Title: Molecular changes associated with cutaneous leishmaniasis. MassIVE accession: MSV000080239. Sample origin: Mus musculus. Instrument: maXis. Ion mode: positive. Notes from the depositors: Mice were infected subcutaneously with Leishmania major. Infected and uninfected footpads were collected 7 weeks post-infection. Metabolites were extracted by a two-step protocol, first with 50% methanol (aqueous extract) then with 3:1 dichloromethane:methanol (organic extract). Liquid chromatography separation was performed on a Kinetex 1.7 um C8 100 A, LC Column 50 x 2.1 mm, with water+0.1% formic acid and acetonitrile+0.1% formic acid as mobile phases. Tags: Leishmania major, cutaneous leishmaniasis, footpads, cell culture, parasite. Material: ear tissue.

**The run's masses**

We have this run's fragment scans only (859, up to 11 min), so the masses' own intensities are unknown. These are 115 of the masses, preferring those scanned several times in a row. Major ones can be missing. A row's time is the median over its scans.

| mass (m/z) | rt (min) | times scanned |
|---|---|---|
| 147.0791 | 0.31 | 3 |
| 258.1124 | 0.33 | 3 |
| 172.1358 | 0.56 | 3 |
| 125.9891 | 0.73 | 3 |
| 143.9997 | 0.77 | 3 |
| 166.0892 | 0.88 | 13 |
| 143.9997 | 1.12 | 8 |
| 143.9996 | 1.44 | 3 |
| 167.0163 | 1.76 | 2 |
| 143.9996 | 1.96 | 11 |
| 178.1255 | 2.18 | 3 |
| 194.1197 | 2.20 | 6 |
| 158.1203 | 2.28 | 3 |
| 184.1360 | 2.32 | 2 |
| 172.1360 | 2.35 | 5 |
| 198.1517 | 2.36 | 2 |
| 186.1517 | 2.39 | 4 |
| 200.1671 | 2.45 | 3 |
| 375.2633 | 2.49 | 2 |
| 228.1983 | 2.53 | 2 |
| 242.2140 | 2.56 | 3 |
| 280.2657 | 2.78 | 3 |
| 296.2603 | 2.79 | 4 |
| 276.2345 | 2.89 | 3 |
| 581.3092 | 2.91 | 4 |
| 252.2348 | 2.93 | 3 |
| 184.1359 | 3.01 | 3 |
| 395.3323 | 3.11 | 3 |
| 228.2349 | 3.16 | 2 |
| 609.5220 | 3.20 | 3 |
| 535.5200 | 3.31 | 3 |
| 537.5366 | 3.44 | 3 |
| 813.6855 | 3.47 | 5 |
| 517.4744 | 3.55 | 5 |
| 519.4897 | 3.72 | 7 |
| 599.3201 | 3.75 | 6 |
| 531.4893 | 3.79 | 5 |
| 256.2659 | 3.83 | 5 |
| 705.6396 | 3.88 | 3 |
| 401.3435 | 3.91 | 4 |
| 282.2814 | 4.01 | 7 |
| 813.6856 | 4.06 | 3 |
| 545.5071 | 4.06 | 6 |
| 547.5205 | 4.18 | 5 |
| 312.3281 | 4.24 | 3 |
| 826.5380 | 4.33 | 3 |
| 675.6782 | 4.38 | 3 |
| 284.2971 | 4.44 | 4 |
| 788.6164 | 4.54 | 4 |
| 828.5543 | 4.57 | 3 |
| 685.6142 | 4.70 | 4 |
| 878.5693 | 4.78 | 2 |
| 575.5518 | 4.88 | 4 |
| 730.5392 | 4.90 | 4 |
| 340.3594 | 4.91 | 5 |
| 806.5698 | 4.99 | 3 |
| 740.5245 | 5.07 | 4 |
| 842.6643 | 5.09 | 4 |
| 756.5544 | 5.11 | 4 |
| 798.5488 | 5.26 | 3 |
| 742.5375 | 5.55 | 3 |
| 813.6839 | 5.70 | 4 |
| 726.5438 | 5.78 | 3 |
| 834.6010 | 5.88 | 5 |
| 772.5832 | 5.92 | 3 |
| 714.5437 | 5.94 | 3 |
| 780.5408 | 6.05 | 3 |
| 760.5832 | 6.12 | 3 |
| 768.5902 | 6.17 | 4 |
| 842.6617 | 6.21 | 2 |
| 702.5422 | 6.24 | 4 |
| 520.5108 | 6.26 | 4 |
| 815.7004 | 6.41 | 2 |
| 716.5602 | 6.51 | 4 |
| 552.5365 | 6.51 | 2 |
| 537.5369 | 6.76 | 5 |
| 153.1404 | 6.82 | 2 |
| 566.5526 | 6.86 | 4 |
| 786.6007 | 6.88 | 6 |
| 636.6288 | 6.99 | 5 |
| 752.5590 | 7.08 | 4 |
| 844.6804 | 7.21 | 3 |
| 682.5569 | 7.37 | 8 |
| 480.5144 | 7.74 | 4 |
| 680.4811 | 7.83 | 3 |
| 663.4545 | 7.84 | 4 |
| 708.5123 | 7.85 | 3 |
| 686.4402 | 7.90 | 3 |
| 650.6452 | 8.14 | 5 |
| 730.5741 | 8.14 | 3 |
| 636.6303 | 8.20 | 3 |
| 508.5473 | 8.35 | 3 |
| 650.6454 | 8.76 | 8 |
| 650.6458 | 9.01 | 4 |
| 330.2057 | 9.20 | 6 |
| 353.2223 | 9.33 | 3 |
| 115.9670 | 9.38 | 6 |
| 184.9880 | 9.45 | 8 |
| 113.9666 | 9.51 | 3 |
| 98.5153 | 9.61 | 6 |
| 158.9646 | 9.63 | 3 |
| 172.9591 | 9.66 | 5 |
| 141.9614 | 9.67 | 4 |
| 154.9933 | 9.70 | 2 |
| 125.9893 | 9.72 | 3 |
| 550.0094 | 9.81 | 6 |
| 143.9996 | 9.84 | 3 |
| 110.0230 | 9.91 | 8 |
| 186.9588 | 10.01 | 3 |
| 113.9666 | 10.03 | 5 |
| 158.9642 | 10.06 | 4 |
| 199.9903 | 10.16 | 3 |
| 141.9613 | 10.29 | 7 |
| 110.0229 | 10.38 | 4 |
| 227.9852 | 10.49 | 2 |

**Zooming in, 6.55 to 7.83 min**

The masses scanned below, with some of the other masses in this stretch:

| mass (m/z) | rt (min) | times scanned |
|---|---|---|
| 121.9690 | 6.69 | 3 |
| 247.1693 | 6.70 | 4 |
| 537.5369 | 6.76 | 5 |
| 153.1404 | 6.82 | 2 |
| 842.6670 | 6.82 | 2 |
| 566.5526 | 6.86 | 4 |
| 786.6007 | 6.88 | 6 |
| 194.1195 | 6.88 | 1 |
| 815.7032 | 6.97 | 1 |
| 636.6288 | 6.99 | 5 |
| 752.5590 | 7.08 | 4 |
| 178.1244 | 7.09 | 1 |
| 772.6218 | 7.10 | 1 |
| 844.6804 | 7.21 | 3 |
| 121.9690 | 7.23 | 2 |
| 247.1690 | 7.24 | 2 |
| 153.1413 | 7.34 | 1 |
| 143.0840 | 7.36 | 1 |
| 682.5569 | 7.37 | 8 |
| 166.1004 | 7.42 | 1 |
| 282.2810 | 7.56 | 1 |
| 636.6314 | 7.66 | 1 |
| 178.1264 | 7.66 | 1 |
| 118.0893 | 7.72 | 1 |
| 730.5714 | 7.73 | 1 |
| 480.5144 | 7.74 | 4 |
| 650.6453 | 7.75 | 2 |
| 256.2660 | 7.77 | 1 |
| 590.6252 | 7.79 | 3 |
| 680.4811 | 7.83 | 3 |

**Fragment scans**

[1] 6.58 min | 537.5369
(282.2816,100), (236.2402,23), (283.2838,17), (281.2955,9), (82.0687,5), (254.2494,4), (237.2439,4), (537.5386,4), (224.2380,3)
[M+H]+ of C34H68N2O2; a weak lead is N-[2-(hexadecanoylamino)ethyl]hexadecanamide, CCCCCCCCCCCCCCCC(=O)NCCNC(=O)CCCCCCCCCCCCCCC or something close to it.
Fragment ions:
  254.2494 = C16H32NO+
  281.2955 = C18H37N2+
  282.2816 = C18H36NO+
  537.5386 = precursor

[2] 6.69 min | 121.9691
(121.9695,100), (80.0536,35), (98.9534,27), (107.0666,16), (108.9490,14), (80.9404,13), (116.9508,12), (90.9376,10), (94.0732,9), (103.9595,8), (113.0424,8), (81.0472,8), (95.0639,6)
Reads as iron adduct ion (FeC4H4N+). A better scan would help confirm this.

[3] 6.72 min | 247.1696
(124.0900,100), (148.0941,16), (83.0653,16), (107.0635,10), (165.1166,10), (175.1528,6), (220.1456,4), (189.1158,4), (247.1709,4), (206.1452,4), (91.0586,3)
Tentative composition C16H23O2+. A better scan would help confirm this.

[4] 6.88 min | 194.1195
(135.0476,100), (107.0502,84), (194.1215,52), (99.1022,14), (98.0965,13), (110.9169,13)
Mass differences fit C3H9N to 135.0476. No formula scored well. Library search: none.

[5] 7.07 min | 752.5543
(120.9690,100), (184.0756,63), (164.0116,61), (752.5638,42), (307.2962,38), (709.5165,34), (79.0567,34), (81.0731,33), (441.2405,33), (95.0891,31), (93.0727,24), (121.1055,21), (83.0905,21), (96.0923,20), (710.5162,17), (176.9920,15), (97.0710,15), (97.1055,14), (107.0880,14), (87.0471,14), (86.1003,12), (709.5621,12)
Likely the lipid PE O-36:2 (C41H80NO7P, [M+Na]+).
Fragment ions:
  120.9690 = C2H2O4P+
  176.9920 = C3H7NaO5P+
  184.0756 = C12H10NO+
  307.2962 = C19H40NaO+
  441.2405 = C21H39NaO6P+
  709.5165 = C39H75NaO7P+ (C2H5N lost)
  710.5162 = C38H74NNaO7P+ (C3H6 lost)
  752.5638 = precursor

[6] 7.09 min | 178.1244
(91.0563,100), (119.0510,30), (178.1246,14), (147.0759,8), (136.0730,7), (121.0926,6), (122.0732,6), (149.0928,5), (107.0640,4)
Tentative composition C8H20NOS+. A better scan would help confirm this.
Fragment ions:
  91.0563 = C4H11S+ (C4H9NO lost)
  178.1246 = precursor

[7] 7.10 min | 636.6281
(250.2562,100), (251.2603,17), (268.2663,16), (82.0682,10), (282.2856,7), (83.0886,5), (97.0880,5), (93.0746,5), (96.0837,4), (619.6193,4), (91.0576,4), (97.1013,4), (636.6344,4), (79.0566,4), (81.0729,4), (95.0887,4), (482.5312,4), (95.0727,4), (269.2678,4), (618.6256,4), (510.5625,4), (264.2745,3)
Composition C41H82NO3+; not identified further. Some main peaks are unassigned, so the spectrum may be mixed.

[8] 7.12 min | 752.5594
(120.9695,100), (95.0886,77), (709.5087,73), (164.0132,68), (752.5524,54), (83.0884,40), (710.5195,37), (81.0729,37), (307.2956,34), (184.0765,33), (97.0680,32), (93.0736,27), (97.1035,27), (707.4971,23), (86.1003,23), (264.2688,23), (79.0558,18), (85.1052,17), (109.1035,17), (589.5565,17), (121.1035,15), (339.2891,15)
Tentatively the lipid PE O-36:2 (C41H80NO7P, [M+Na]+).
Fragment ions:
  79.0558 = C6H7+
  120.9695 = C2H2O4P+
  184.0765 = C12H10NO+
  307.2956 = C19H40NaO+
  707.4971 = C39H73NaO7P+ (C2H7N lost)
  709.5087 = C39H75NaO7P+ (C2H5N lost)
  752.5524 = precursor

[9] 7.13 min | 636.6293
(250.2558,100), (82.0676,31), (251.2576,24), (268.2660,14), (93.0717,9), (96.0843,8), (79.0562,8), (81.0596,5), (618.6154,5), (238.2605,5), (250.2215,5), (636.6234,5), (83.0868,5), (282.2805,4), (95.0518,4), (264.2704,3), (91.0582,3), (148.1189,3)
Likely formula C41H81NO3 ([M+H]+, ion C41H82NO3+).
Fragment ions:
  83.0868 = C6H11+
  93.0717 = C7H9+
  250.2558 = C17H32N+
  268.2660 = C17H34NO+
  282.2805 = C18H36NO+
  618.6154 = C41H80NO2+ (H2O lost)
  636.6234 = precursor

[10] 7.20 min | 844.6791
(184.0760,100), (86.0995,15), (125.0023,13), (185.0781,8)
PC 40:1, C48H94NO8P, [M+H]+; phosphatidylcholine by its class-specific fragments.
Fragment ions:
  184.0760 = C12H10NO+

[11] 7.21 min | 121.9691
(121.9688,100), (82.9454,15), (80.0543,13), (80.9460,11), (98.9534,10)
Likely inorganic or metal-containing ion.

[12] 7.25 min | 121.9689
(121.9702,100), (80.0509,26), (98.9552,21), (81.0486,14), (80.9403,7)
Reads as iron adduct ion (FeC4H4N+). A better scan would help confirm this.

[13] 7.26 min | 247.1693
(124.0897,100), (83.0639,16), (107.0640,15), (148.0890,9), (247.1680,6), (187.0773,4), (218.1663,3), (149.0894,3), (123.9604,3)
Possibly a dimer of the ion at 124.0897. Candidate ion formulas, none certain: C16H23O2+, score 0.48. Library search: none.

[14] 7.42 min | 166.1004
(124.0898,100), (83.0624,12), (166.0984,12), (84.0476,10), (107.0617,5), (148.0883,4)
Likely formula C8H11N3O ([M+H]+, ion C8H12N3O+). Some main peaks are unassigned, so the spectrum may be mixed.

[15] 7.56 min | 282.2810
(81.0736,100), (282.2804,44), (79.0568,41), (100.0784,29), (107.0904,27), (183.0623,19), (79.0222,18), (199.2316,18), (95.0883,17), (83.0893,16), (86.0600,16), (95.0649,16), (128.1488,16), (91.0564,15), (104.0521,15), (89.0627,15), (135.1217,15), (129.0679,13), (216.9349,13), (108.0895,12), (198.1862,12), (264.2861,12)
Tentative composition C18H36NO+. Some main peaks are unassigned, so the spectrum may be mixed.

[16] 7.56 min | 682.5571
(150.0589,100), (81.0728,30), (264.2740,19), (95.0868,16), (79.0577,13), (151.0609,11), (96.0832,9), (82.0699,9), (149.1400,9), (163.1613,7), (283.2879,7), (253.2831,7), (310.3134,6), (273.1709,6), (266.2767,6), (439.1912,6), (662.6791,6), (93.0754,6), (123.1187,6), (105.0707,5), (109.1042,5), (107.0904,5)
No formula scored well. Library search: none.

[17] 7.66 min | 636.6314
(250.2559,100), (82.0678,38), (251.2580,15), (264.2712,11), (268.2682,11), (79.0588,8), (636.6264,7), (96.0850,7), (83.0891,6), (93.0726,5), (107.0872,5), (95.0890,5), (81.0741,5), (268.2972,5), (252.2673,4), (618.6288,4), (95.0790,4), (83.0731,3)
Likely formula C41H81NO3 ([M+H]+, ion C41H82NO3+).
Fragment ions:
  107.0872 = C8H11+
  250.2559 = C17H32N+
  264.2712 = C18H34N+
  636.6264 = precursor

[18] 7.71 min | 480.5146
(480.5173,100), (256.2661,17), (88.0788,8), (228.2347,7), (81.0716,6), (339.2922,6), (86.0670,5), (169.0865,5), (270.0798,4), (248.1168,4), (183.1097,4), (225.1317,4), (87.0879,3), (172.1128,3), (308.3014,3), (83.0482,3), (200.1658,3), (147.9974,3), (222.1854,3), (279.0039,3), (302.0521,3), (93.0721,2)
Tentative composition C32H66NO+.

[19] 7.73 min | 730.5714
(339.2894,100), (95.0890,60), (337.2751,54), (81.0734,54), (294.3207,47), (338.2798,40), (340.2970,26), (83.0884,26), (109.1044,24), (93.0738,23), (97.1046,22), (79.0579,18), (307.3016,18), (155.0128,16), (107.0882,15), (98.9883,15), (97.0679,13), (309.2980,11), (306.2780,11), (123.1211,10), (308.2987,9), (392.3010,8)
Composition C41H81NO7P+; not identified further. A better scan would help confirm this. Some main peaks are unassigned, so the spectrum may be mixed.

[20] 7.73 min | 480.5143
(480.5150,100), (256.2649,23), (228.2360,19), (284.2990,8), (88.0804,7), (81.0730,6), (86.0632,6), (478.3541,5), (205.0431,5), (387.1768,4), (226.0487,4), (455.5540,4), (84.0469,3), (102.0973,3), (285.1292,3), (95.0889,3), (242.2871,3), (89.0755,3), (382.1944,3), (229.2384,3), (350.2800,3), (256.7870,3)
Likely formula C32H65NO ([M+H]+, ion C32H66NO+).

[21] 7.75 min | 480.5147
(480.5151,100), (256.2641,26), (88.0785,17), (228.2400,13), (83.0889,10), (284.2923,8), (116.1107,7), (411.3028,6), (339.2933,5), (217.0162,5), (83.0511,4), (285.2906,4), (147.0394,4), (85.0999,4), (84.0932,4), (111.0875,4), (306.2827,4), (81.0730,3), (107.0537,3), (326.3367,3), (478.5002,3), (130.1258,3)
Tentative composition C32H66NO+.

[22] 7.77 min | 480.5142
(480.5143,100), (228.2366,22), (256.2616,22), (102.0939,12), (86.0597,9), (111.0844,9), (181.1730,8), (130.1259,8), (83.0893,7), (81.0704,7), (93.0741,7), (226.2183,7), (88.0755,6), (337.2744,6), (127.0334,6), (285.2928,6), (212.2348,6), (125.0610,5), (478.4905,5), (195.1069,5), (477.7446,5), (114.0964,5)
Tentative composition C32H66NO+. A better scan would help confirm this.

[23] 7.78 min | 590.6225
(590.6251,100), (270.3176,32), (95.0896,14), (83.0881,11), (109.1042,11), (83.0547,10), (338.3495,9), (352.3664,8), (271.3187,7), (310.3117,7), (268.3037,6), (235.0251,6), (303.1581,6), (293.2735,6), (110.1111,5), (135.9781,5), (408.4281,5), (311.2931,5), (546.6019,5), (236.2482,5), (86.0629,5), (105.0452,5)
Tentative composition C40H80NO+.

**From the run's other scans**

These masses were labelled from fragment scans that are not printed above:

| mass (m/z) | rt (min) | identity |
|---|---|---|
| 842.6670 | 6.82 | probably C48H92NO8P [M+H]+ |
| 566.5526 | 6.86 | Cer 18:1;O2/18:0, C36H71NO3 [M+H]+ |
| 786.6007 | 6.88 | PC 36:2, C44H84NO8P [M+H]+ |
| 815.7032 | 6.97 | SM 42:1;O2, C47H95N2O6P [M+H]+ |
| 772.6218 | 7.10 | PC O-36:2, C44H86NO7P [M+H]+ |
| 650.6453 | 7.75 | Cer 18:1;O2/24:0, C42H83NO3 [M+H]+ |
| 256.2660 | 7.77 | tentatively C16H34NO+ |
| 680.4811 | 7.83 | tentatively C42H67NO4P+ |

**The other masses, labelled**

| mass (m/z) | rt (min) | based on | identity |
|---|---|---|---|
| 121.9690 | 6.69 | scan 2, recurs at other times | probably an iron adduct ion (perhaps background, or a peak's tail) |
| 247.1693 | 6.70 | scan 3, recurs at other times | tentatively C16H23O2+ (perhaps background, or a peak's tail) |
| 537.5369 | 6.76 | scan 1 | tentatively N-[2-(hexadecanoylamino)ethyl]hexadecanamide or an isomer, C34H68N2O2 [M+H]+, usually a lab contaminant |
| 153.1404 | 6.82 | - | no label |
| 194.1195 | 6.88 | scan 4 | no label |
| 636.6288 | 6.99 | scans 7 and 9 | probably C41H81NO3 [M+H]+ |
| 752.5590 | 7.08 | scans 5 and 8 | likely PE O-36:2, C41H80NO7P [M+Na]+ |
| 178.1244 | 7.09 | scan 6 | tentatively C8H20NOS+ |
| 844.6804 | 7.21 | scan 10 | PC 40:1, C48H94NO8P [M+H]+ |
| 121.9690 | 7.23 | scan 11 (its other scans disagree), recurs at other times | probably an inorganic or metal-containing ion (perhaps background, or a peak's tail) |
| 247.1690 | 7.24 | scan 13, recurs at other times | no label (perhaps background, or a peak's tail) |
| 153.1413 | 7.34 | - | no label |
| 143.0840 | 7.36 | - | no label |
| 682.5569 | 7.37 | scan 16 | no label |
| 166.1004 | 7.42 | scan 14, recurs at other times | probably C8H11N3O [M+H]+ (the spectrum may be mixed) (perhaps background, or a peak's tail) |
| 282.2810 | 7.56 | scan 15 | tentatively C18H36NO+ (the spectrum may be mixed) |
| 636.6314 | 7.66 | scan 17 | probably C41H81NO3 [M+H]+ |
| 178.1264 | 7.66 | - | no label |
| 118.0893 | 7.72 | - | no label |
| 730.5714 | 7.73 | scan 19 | probably C41H81NO7P+ (the spectrum may be mixed) |
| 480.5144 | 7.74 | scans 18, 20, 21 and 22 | probably C32H65NO [M+H]+ |
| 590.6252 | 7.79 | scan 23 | tentatively C40H80NO+ |